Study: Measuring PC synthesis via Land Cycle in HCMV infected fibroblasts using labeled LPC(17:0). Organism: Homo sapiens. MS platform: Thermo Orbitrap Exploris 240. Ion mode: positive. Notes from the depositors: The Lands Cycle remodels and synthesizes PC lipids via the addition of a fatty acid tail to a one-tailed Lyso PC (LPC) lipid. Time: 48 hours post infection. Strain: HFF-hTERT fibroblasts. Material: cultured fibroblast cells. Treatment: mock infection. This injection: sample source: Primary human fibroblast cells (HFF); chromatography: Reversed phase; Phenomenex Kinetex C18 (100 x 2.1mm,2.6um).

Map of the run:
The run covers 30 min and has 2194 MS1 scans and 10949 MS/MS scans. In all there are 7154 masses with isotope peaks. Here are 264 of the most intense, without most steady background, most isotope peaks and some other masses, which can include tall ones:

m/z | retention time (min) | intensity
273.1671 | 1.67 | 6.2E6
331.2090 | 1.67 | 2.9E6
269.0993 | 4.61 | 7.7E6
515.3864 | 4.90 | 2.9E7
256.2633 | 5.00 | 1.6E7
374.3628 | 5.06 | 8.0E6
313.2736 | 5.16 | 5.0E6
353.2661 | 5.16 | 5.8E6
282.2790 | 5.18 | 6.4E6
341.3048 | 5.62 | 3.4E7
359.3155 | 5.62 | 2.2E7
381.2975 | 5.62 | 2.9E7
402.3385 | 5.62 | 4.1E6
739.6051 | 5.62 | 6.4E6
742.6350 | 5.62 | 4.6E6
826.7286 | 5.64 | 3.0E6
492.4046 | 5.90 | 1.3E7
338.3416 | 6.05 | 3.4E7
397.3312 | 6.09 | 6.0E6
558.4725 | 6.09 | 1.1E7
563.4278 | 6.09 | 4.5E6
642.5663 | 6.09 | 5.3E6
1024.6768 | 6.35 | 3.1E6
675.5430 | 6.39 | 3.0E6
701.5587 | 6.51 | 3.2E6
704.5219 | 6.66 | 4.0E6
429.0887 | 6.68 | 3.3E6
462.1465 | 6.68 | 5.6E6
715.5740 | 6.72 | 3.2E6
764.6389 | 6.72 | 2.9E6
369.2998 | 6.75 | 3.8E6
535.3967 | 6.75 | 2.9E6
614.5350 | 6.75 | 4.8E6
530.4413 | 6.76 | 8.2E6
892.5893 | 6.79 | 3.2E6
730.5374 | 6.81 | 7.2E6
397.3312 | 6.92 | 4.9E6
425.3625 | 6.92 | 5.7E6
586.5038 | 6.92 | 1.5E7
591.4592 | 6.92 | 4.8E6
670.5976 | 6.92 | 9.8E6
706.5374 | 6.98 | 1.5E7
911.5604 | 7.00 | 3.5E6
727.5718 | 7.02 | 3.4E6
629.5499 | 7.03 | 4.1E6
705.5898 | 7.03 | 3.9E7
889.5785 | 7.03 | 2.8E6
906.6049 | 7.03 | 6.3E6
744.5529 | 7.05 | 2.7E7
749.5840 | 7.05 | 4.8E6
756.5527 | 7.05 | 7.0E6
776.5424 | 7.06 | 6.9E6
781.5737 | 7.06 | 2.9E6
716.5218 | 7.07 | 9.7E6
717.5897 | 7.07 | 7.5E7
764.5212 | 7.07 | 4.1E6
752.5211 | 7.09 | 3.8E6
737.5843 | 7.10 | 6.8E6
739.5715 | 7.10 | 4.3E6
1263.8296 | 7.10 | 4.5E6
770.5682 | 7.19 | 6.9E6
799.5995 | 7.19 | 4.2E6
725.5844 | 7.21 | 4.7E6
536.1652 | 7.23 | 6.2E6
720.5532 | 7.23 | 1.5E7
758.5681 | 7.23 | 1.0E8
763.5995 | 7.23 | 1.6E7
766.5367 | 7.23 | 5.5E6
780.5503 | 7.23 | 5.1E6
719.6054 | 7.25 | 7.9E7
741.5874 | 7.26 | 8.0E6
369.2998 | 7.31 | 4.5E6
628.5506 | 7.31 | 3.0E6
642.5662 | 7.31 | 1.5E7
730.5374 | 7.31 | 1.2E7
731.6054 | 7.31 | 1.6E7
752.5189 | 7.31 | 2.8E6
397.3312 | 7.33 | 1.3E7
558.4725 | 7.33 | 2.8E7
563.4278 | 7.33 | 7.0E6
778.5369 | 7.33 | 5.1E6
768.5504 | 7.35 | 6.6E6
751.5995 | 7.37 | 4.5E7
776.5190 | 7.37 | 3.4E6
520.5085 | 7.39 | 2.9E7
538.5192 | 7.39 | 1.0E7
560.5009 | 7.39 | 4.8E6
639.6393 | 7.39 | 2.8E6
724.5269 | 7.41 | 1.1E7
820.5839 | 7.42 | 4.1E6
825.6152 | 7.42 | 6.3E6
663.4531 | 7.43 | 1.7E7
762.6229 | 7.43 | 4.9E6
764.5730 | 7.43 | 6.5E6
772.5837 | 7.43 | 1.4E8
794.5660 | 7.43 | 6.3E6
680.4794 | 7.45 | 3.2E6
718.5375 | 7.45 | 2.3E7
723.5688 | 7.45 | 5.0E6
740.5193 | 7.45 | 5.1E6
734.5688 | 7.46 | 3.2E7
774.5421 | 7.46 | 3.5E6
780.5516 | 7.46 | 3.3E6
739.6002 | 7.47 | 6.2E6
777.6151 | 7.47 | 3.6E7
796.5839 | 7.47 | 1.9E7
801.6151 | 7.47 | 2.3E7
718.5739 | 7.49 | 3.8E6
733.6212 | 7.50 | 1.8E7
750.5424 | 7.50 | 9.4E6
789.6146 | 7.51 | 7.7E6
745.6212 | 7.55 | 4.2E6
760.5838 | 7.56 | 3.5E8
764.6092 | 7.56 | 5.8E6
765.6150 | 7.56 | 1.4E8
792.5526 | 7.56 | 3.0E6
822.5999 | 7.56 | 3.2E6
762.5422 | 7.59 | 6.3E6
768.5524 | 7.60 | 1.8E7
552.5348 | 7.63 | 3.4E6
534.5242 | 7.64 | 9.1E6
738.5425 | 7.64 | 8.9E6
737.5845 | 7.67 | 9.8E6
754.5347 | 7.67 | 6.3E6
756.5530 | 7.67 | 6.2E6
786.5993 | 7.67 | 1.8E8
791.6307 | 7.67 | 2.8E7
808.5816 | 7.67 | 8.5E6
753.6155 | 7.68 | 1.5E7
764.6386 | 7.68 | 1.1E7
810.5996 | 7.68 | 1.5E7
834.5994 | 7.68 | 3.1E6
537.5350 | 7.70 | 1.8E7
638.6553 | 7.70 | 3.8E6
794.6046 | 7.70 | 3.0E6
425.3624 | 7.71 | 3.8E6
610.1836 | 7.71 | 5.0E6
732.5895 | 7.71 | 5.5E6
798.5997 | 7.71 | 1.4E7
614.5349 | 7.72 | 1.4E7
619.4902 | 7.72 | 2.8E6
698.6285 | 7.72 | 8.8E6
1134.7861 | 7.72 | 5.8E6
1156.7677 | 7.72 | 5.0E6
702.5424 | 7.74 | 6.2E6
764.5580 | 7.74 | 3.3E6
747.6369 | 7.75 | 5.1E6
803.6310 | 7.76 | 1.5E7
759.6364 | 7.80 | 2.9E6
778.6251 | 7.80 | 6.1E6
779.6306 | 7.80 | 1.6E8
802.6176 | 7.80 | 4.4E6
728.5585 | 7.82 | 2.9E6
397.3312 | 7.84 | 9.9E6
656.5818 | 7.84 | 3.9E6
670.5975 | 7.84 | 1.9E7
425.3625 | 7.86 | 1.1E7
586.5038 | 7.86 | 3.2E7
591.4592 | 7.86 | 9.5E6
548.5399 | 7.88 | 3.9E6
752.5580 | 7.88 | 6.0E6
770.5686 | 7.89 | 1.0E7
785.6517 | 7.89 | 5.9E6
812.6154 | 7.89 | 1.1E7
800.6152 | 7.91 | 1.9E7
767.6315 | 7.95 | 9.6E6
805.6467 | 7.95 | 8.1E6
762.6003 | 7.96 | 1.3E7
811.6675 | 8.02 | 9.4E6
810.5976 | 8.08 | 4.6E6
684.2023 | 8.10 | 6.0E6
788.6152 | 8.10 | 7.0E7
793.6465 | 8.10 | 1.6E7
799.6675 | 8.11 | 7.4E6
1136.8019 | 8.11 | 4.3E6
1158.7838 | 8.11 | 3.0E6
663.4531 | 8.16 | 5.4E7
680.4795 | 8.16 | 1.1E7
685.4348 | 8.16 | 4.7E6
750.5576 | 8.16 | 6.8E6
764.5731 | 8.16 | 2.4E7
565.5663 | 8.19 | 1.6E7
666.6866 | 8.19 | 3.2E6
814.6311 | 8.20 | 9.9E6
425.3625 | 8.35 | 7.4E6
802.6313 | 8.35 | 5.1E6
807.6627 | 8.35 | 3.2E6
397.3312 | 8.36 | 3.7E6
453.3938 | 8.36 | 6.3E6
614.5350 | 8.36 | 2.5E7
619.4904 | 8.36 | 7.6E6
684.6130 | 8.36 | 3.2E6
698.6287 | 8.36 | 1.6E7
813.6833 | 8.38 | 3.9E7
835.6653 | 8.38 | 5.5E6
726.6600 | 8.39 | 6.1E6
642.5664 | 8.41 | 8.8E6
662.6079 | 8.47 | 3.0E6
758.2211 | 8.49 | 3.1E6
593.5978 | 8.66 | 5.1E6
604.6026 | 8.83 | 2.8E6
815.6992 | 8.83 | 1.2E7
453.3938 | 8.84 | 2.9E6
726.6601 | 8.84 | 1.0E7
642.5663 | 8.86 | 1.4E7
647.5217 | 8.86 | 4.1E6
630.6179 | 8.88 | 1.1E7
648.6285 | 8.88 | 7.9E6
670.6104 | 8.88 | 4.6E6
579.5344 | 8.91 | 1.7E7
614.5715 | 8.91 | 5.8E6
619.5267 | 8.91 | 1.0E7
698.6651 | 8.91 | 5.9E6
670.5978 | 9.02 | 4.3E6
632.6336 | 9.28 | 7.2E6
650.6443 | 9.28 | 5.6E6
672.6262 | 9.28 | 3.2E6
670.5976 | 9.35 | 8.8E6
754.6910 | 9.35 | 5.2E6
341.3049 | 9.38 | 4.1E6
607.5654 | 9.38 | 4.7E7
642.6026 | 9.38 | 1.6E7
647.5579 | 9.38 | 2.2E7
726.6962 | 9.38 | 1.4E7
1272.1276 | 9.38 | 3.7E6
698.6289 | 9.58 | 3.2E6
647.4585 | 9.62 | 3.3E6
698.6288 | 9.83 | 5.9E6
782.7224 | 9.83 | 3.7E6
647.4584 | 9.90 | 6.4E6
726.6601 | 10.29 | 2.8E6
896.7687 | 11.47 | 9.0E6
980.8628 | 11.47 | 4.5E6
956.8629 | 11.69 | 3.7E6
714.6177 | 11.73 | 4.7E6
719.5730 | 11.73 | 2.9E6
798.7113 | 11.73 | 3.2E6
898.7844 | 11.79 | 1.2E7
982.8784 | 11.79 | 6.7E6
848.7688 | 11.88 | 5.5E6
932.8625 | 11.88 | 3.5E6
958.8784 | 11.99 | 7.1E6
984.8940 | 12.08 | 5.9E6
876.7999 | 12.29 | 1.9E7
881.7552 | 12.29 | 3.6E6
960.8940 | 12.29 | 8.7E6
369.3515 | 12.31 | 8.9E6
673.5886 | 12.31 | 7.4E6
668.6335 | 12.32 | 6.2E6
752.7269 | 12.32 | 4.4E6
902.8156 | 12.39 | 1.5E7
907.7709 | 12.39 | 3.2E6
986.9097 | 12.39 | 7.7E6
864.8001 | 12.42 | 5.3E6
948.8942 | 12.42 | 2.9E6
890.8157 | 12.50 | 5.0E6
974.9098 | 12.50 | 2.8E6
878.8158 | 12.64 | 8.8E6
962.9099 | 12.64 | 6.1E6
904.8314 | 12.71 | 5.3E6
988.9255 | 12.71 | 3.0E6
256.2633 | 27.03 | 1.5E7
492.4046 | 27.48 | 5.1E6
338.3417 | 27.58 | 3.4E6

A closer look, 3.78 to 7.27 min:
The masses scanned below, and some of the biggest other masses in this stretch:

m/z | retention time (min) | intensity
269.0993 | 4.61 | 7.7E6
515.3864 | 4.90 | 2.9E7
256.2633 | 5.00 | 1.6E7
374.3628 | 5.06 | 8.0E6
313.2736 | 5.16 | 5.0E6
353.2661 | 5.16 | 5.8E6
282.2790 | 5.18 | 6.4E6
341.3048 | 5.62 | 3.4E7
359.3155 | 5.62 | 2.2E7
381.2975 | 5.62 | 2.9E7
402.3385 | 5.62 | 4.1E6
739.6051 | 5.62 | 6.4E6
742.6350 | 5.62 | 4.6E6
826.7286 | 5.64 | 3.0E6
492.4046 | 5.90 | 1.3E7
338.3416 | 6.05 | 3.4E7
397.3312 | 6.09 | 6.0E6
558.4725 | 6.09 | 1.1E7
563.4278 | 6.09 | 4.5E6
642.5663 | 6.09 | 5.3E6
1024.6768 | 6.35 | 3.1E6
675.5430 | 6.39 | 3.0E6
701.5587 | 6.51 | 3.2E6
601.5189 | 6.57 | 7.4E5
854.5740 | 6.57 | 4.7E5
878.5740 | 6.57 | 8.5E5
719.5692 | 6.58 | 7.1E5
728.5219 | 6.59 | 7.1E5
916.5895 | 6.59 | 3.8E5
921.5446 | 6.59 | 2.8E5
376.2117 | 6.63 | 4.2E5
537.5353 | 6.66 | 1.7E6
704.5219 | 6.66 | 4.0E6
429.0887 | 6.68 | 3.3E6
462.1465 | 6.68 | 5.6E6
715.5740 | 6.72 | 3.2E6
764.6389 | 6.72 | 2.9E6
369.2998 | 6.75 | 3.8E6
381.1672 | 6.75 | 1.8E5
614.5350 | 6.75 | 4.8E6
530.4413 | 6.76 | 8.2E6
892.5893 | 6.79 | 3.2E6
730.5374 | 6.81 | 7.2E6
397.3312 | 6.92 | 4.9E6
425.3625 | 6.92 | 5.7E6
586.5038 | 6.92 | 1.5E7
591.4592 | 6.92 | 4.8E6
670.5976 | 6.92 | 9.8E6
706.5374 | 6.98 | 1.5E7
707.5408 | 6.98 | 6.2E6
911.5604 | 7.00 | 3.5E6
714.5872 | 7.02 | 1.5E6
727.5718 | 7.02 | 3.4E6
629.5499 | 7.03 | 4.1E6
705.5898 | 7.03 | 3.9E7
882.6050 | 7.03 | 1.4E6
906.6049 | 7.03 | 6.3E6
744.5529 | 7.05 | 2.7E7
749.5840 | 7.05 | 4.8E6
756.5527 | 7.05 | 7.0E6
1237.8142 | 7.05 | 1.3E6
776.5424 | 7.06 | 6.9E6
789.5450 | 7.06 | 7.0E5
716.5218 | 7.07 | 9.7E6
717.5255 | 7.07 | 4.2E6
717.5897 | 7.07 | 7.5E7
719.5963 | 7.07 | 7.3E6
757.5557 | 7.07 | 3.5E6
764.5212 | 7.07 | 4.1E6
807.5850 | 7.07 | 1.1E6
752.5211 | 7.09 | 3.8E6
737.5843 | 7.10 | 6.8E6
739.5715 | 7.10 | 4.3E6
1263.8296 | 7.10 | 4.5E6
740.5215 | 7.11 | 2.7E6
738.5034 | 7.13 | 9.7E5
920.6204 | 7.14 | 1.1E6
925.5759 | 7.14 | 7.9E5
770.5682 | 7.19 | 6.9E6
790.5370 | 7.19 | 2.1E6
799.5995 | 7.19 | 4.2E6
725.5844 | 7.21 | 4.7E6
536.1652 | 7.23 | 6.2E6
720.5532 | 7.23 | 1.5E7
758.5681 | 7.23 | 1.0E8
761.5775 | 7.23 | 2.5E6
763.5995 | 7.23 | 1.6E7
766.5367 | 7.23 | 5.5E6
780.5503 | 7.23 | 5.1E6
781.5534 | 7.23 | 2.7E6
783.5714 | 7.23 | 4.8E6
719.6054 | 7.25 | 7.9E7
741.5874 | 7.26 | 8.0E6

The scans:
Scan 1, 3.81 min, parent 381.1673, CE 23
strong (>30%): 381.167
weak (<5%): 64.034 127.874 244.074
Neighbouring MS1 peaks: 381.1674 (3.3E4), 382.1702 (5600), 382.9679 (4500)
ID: Ion formula probably C21H26NaO5+. Another ion of the same compound would help confirm this.

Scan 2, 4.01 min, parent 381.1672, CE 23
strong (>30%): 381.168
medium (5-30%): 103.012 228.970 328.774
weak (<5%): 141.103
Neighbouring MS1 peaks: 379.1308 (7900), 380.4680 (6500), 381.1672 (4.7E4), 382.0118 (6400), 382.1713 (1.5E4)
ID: Ion formula probably C21H26NaO5+. Another ion of the same compound would help confirm this.

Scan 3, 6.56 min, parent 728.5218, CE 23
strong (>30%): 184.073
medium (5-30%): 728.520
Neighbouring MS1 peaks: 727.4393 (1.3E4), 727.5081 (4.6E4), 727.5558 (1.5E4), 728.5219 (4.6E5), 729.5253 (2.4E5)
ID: Ion C40H75NO8P+, likely [M+H]+ of C40H74NO8P; structure open. (p = 0.89) Likely class: Glycerophospholipids.

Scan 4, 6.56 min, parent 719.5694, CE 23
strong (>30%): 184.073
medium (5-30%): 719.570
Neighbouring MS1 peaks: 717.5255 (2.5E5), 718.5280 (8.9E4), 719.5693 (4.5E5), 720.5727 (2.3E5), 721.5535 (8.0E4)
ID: Ion C39H80N2O7P+, likely [M+H]+ of C39H79N2O7P; structure open. (p = 0.82)

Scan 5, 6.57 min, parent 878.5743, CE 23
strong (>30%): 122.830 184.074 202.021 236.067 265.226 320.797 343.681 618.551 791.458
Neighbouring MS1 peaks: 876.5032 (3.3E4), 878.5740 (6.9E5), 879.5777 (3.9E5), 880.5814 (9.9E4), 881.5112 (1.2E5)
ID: Ion formula probably C45H85NO13P+. Another ion of the same compound would help confirm this.

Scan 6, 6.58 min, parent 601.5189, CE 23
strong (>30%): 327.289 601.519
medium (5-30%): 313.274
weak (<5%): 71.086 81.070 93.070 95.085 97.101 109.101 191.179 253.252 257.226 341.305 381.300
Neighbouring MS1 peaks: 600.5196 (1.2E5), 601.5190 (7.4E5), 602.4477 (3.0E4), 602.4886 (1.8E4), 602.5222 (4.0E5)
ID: Ion formula probably C39H69O4+. (p = 0.75)

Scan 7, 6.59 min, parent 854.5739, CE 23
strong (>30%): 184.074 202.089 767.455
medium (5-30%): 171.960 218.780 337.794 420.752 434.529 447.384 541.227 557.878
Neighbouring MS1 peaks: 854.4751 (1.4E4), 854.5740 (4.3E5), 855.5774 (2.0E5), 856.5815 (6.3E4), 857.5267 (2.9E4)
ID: Ion formula probably C43H85NO13P+. A better scan would help confirm this.

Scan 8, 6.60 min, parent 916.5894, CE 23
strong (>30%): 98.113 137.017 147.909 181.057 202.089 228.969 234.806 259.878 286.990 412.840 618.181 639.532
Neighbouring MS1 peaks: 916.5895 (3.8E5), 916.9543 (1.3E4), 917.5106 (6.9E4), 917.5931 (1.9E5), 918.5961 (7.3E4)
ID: Ion formula probably C48H87NO13P+. Another ion of the same compound would help confirm this.

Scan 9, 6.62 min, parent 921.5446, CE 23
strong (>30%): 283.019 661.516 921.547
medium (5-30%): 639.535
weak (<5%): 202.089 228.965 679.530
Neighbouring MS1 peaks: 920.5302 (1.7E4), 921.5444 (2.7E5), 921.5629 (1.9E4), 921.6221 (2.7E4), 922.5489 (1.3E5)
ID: Ion C48H83NaO13P+, likely [M+Na]+ of C48H83O13P; structure open. (p = 0.87)

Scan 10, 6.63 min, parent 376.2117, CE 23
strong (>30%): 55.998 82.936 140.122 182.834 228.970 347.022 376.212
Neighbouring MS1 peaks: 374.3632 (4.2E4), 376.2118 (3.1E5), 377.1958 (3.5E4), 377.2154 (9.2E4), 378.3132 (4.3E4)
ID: Ion formula probably C21H30NO5+. Another ion of the same compound would help confirm this. Much of the strong signal is not assigned to this ion.

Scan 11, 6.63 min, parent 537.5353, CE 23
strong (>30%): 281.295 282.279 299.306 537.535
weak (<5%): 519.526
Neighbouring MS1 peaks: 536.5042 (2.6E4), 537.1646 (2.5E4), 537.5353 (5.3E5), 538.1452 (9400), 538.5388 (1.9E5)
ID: [M+H]+ of C34H68N2O2; a weak lead is N-[2-(hexadecanoylamino)ethyl]hexadecanamide, CCCCCCCCCCCCCCCC(=O)NCCNC(=O)CCCCCCCCCCCCCCC or something close to it. (p = 0.51).
Chance of each structure for C34H68N2O2 [M+H]+: N-[2-(hexadecanoylamino)ethyl]hexadecanamide, CCCCCCCCCCCCCCCC(=O)NCCNC(=O)CCCCCCCCCCCCCCC: 28% | 2-hexyl-N-[2-(2-hexyldecanoylamino)ethyl]decanamide, CCCCCCCCC(CCCCCC)C(=O)NCCNC(=O)C(CCCCCC)CCCCCCCC: 3% | not listed: 69%

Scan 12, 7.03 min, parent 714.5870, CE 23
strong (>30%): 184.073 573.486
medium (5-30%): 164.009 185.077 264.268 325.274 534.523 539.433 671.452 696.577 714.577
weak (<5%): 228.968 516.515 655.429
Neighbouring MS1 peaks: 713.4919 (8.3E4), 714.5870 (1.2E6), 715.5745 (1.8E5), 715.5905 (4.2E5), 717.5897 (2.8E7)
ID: Mass differences fit H2O to 696.577, C6H12O6 to 534.523.

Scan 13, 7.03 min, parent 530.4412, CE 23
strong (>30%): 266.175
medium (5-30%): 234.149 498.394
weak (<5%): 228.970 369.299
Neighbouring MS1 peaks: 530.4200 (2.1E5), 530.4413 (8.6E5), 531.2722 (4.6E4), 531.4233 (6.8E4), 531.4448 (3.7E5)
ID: Fragment formulas: 266.175 C15H24NO3+, 234.149 C14H20NO2+. Ion formula probably C30H60NO6+. (p = 0.73)

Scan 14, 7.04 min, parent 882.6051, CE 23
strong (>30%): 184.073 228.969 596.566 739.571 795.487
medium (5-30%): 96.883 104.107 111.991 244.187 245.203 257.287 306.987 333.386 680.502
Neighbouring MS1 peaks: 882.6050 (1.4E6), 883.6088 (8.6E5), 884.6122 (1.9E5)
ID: The ion is C45H89NO13P+. Another ion of the same compound would help confirm this.

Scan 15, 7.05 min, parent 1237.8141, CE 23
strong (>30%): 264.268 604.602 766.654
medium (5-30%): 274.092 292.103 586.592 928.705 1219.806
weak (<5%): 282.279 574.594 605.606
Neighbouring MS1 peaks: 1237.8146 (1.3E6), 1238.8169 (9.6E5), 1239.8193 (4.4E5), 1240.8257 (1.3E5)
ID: Assigned ions: 1219.806 C63H115N2O20+, 766.654 C46H88NO7+, 274.092 C11H16NO7+, 264.268 C18H34N+. Ion C63H117N2O21+, likely [M+H]+ of C63H116N2O21; structure open. Much of the strong signal is not assigned to this ion.

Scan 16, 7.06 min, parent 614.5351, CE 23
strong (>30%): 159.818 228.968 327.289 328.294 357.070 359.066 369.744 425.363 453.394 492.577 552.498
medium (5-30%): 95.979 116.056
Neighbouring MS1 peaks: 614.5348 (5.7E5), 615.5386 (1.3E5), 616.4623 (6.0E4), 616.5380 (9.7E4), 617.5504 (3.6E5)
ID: Ion formula probably C36H72NO6+.

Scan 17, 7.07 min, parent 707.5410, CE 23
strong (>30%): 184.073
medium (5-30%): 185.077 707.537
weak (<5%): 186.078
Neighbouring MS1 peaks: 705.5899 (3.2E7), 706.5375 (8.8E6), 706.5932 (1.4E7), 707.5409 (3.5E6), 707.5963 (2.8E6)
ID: Likely the lipid PC 30:0 (C38H76NO8P, [M+H]+). The selected precursor is its M+1 isotope peak. (p = 0.90)

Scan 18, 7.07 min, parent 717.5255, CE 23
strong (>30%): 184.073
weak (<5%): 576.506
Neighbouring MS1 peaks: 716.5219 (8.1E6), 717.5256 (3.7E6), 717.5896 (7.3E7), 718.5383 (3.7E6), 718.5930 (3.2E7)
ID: The ion is C39H75NO8P+. The selected precursor is its M+1 isotope peak. (p = 0.98) The spectrum may be mixed.

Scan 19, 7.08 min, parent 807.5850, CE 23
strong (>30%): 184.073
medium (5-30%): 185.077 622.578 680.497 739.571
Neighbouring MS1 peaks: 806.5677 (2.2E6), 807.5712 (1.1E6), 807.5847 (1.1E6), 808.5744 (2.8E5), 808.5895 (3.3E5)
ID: Likely the lipid PC 34:2;O2 (C42H80NO10P, [M+NH4]+). (p = 0.80) The spectrum may be mixed.

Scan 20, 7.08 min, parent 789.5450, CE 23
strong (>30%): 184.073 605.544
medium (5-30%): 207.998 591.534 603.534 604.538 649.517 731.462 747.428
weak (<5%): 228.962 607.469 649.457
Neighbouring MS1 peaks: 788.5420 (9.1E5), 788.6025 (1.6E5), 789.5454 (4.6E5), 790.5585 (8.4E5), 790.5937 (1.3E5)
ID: Likely the lipid PS 36:2 (C42H78NO10P, [M+H]+). The selected precursor is its M+1 isotope peak. (p = 0.81)

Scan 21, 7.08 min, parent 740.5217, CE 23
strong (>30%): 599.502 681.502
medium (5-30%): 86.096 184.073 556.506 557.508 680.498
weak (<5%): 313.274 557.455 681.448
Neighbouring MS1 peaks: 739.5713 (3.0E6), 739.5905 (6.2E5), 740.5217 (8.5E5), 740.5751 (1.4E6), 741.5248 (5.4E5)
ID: Mass differences fit C2H8NO4P to 599.502. Ion formula probably C41H75NO8P+. This spectrum alone may not be enough to confirm it. The spectrum may be mixed.

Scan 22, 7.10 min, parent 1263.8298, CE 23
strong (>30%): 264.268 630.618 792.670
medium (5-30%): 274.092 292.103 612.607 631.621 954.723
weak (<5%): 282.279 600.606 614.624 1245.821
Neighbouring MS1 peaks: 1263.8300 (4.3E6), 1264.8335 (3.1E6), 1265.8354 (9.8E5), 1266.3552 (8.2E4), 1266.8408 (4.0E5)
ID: The ion is C65H119N2O21+. Much of the strong signal is not assigned to this ion.

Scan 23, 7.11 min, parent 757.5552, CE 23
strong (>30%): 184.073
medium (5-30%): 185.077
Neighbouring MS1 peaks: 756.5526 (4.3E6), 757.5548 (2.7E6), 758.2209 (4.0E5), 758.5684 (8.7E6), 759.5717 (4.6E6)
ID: Likely the lipid PC 34:3 (C42H78NO8P, [M+H]+). The selected precursor is its M+1 isotope peak. (p = 0.77)

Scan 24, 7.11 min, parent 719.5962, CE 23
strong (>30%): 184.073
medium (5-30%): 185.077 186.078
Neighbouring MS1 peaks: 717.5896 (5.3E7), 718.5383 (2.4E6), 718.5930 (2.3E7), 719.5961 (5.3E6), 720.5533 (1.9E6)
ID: [M+H]+ of SM 35:1;O2, C40H81N2O6P. The selected precursor is its M+2 isotope peak. (p = 0.92)

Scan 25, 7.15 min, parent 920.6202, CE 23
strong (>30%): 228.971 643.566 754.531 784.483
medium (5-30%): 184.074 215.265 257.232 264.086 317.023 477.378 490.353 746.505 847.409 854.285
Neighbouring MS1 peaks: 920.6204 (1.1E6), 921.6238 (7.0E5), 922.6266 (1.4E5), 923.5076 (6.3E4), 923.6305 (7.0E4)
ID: Ion formula probably C48H91NO13P+. Another ion of the same compound would help confirm this.

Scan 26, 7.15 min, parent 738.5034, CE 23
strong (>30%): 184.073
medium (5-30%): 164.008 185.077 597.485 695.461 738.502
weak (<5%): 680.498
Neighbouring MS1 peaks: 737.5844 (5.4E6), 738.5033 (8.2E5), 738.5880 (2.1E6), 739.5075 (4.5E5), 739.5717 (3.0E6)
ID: Assigned product ions: 695.461 C37H69NaO8P+, 164.008 C2H8NNaO4P+. Ion formula probably C39H74NNaO8P+. (p = 0.78) The spectrum may be mixed.

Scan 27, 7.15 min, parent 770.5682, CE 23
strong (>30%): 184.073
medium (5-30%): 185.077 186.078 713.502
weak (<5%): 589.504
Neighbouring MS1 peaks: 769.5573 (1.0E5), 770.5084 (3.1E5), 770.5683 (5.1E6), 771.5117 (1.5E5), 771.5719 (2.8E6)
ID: Ion formula probably C43H81NO8P+. (p = 0.83)

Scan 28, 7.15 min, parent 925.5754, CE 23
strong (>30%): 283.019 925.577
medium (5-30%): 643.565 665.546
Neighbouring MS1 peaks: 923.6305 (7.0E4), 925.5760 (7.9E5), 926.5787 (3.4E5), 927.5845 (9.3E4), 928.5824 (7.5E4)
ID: Ion C48H87NaO13P+, likely [M+Na]+ of C48H87O13P; structure open. (p = 0.86)

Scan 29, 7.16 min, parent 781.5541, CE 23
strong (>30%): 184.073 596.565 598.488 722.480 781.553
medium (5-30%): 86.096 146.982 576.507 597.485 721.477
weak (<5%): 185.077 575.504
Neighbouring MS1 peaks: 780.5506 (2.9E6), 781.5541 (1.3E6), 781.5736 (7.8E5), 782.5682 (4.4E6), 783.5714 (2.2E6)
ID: Mass differences fit C3H9N to 722.480. Ion formula probably C44H79NO8P+. The selected precursor is its M+1 isotope peak.

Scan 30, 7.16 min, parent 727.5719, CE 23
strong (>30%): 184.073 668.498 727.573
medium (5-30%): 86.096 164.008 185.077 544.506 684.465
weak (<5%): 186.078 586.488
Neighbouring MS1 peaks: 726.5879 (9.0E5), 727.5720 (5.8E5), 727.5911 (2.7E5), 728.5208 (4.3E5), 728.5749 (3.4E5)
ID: Mass differences fit C3H9N to 668.498. Likely the lipid SM 34:0;O2 (C39H81N2O6P, [M+Na]+). Another ion of the same compound would help confirm this. (p = 0.80)

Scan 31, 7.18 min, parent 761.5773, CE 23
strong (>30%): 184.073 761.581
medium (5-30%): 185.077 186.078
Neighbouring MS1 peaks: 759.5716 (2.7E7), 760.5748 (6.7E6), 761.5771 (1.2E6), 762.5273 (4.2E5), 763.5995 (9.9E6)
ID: Ion formula probably C41H82N2O8P+.

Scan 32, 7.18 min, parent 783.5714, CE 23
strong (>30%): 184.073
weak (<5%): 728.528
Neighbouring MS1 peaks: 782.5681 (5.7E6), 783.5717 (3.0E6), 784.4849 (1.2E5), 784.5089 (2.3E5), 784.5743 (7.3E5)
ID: Likely the lipid PC 36:4 (C44H80NO8P, [M+H]+). The selected precursor is its M+1 isotope peak. (p = 0.79)

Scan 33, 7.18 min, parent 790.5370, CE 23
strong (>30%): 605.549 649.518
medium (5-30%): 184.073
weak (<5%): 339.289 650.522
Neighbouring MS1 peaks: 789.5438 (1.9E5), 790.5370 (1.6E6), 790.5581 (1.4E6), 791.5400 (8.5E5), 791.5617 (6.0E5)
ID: Mass differences fit C2H8NO4P to 649.518. Ion formula probably C45H77NO8P+. (p = 0.89) Likely class: Glycerophospholipids.

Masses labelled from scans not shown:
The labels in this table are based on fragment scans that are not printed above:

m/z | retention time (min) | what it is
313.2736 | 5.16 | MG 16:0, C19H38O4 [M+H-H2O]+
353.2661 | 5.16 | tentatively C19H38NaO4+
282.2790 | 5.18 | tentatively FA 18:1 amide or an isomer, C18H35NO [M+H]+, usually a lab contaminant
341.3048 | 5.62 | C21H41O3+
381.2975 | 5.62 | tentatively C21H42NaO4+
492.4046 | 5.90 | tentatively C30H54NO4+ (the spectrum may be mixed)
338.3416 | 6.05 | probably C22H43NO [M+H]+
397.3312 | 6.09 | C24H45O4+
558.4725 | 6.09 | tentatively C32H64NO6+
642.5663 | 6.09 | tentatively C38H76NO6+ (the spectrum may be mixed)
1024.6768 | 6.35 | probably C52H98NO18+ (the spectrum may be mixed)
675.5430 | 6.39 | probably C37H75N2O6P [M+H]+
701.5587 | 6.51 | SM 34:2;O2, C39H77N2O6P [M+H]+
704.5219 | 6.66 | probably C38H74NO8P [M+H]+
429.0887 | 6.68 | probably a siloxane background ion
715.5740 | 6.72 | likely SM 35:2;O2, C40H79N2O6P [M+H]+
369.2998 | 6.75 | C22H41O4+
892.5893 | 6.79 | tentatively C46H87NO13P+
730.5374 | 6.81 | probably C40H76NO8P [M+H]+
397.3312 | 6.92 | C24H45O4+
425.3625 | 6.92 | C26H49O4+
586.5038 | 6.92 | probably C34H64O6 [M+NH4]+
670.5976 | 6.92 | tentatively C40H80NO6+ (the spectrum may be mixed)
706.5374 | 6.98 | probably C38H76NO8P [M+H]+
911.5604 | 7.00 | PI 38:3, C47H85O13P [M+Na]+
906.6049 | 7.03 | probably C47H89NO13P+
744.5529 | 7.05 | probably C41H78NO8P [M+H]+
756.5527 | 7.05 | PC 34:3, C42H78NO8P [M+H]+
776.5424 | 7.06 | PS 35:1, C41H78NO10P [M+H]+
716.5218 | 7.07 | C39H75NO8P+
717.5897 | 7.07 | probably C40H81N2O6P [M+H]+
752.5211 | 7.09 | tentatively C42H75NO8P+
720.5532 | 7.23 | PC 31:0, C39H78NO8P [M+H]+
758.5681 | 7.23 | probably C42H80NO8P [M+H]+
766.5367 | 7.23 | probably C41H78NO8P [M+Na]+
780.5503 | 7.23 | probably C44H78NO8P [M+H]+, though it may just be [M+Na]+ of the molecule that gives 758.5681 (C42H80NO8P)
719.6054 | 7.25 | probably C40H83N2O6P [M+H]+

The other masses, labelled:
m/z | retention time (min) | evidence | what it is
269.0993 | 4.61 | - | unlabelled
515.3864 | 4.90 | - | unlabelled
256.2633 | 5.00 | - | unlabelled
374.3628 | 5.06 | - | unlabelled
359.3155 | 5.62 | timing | probably [M+H]+ of the molecule that gives 381.2975 (tentatively C21H42O4)
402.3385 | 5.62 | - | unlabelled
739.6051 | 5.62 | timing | probably [2M+Na]+ of the molecule that gives 381.2975 (tentatively C21H42O4)
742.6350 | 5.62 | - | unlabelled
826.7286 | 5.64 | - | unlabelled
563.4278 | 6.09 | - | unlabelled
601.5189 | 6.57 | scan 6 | tentatively C39H69O4+
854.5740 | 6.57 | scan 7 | tentatively C43H85NO13P+
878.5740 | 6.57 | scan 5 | tentatively C45H85NO13P+
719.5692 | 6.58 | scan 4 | probably C39H79N2O7P [M+H]+
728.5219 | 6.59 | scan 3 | probably C40H74NO8P [M+H]+
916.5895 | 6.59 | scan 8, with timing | probably [M+NH4]+ of the molecule that gives 921.5446 (C48H83O13P)
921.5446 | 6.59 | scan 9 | probably C48H83O13P [M+Na]+
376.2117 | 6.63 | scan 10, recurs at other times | tentatively C21H30NO5+ (the spectrum may be mixed) (perhaps background, or a peak's tail)
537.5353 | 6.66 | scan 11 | tentatively N-[2-(hexadecanoylamino)ethyl]hexadecanamide or an isomer, C34H68N2O2 [M+H]+, usually a lab contaminant
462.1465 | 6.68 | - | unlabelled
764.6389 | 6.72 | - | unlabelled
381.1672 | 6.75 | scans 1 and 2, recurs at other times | tentatively C21H26NaO5+ (perhaps background, or a peak's tail)
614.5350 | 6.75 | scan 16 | tentatively C36H72NO6+
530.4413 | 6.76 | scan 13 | tentatively C30H60NO6+
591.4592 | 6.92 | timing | probably [M+Na]+ of the molecule that gives 586.5038 (C34H64O6)
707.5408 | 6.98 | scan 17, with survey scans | probably an isotope peak of 706.5374
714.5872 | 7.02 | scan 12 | unlabelled
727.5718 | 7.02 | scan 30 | likely SM 34:0;O2, C39H81N2O6P [M+Na]+
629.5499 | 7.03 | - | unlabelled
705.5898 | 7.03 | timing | probably [M+H]+ of the molecule that gives 727.5718 (likely SM 34:0;O2)
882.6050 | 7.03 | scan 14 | probably C45H89NO13P+
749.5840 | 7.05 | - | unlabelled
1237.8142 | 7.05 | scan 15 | probably C63H116N2O21 [M+H]+ (the spectrum may be mixed)
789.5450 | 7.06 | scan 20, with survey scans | probably an isotope peak of 788.5424
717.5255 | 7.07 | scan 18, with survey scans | probably an isotope peak of 716.5218
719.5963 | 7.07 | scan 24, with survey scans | probably an isotope peak of 717.5897
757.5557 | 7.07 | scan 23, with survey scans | probably an isotope peak of 756.5527
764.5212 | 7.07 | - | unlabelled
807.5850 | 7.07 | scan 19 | likely PC 34:2;O2, C42H80NO10P [M+NH4]+ (the spectrum may be mixed)
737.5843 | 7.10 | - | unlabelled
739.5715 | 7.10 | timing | probably [M+Na]+ of the molecule that gives 717.5897 (C40H81N2O6P)
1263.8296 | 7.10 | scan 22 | probably C65H119N2O21+ (the spectrum may be mixed)
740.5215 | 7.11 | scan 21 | tentatively C41H75NO8P+ (the spectrum may be mixed)
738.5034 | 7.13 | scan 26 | tentatively C39H74NNaO8P+ (the spectrum may be mixed)
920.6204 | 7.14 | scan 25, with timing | probably [M+NH4]+ of the molecule that gives 925.5759 (C48H87O13P)
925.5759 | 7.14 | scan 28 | probably C48H87O13P [M+Na]+
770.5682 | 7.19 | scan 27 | tentatively C43H81NO8P+
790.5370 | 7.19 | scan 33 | tentatively C45H77NO8P+
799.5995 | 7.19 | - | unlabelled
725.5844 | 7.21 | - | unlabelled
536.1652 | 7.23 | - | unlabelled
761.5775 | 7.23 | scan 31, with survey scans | probably an isotope peak of 758.5681, and not the ion that its scan alone suggests
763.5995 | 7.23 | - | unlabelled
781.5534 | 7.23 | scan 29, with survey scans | probably an isotope peak of 780.5503
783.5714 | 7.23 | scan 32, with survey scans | probably an isotope peak of 782.5682
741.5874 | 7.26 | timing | probably [M+Na]+ of the molecule that gives 719.6054 (C40H83N2O6P)

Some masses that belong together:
- At 5.62 min, 3 masses probably come from one molecule, C21H42O4: 381.2975 [M+Na]+, 359.3155 [M+H]+ and 739.6051 [2M+Na]+.
- At 6.59 min, 2 masses probably come from one molecule, C48H83O13P: 921.5446 [M+Na]+ and 916.5895 [M+NH4]+.
- At 6.92 min, 2 masses probably come from one molecule, C34H64O6: 586.5038 [M+NH4]+ and 591.4592 [M+Na]+.
- At 7.02 min, 2 masses probably come from one molecule, likely SM 34:0;O2 (C39H81N2O6P): 727.5718 [M+Na]+ and 705.5898 [M+H]+.
- At 7.07 min, 2 masses probably come from one molecule, C40H81N2O6P: 717.5897 [M+H]+ and 739.5715 [M+Na]+.
- At 7.14 min, 2 masses probably come from one molecule, C48H87O13P: 925.5759 [M+Na]+ and 920.6204 [M+NH4]+.
- At 7.25 min, 2 masses probably come from one molecule, C40H83N2O6P: 719.6054 [M+H]+ and 741.5874 [M+Na]+.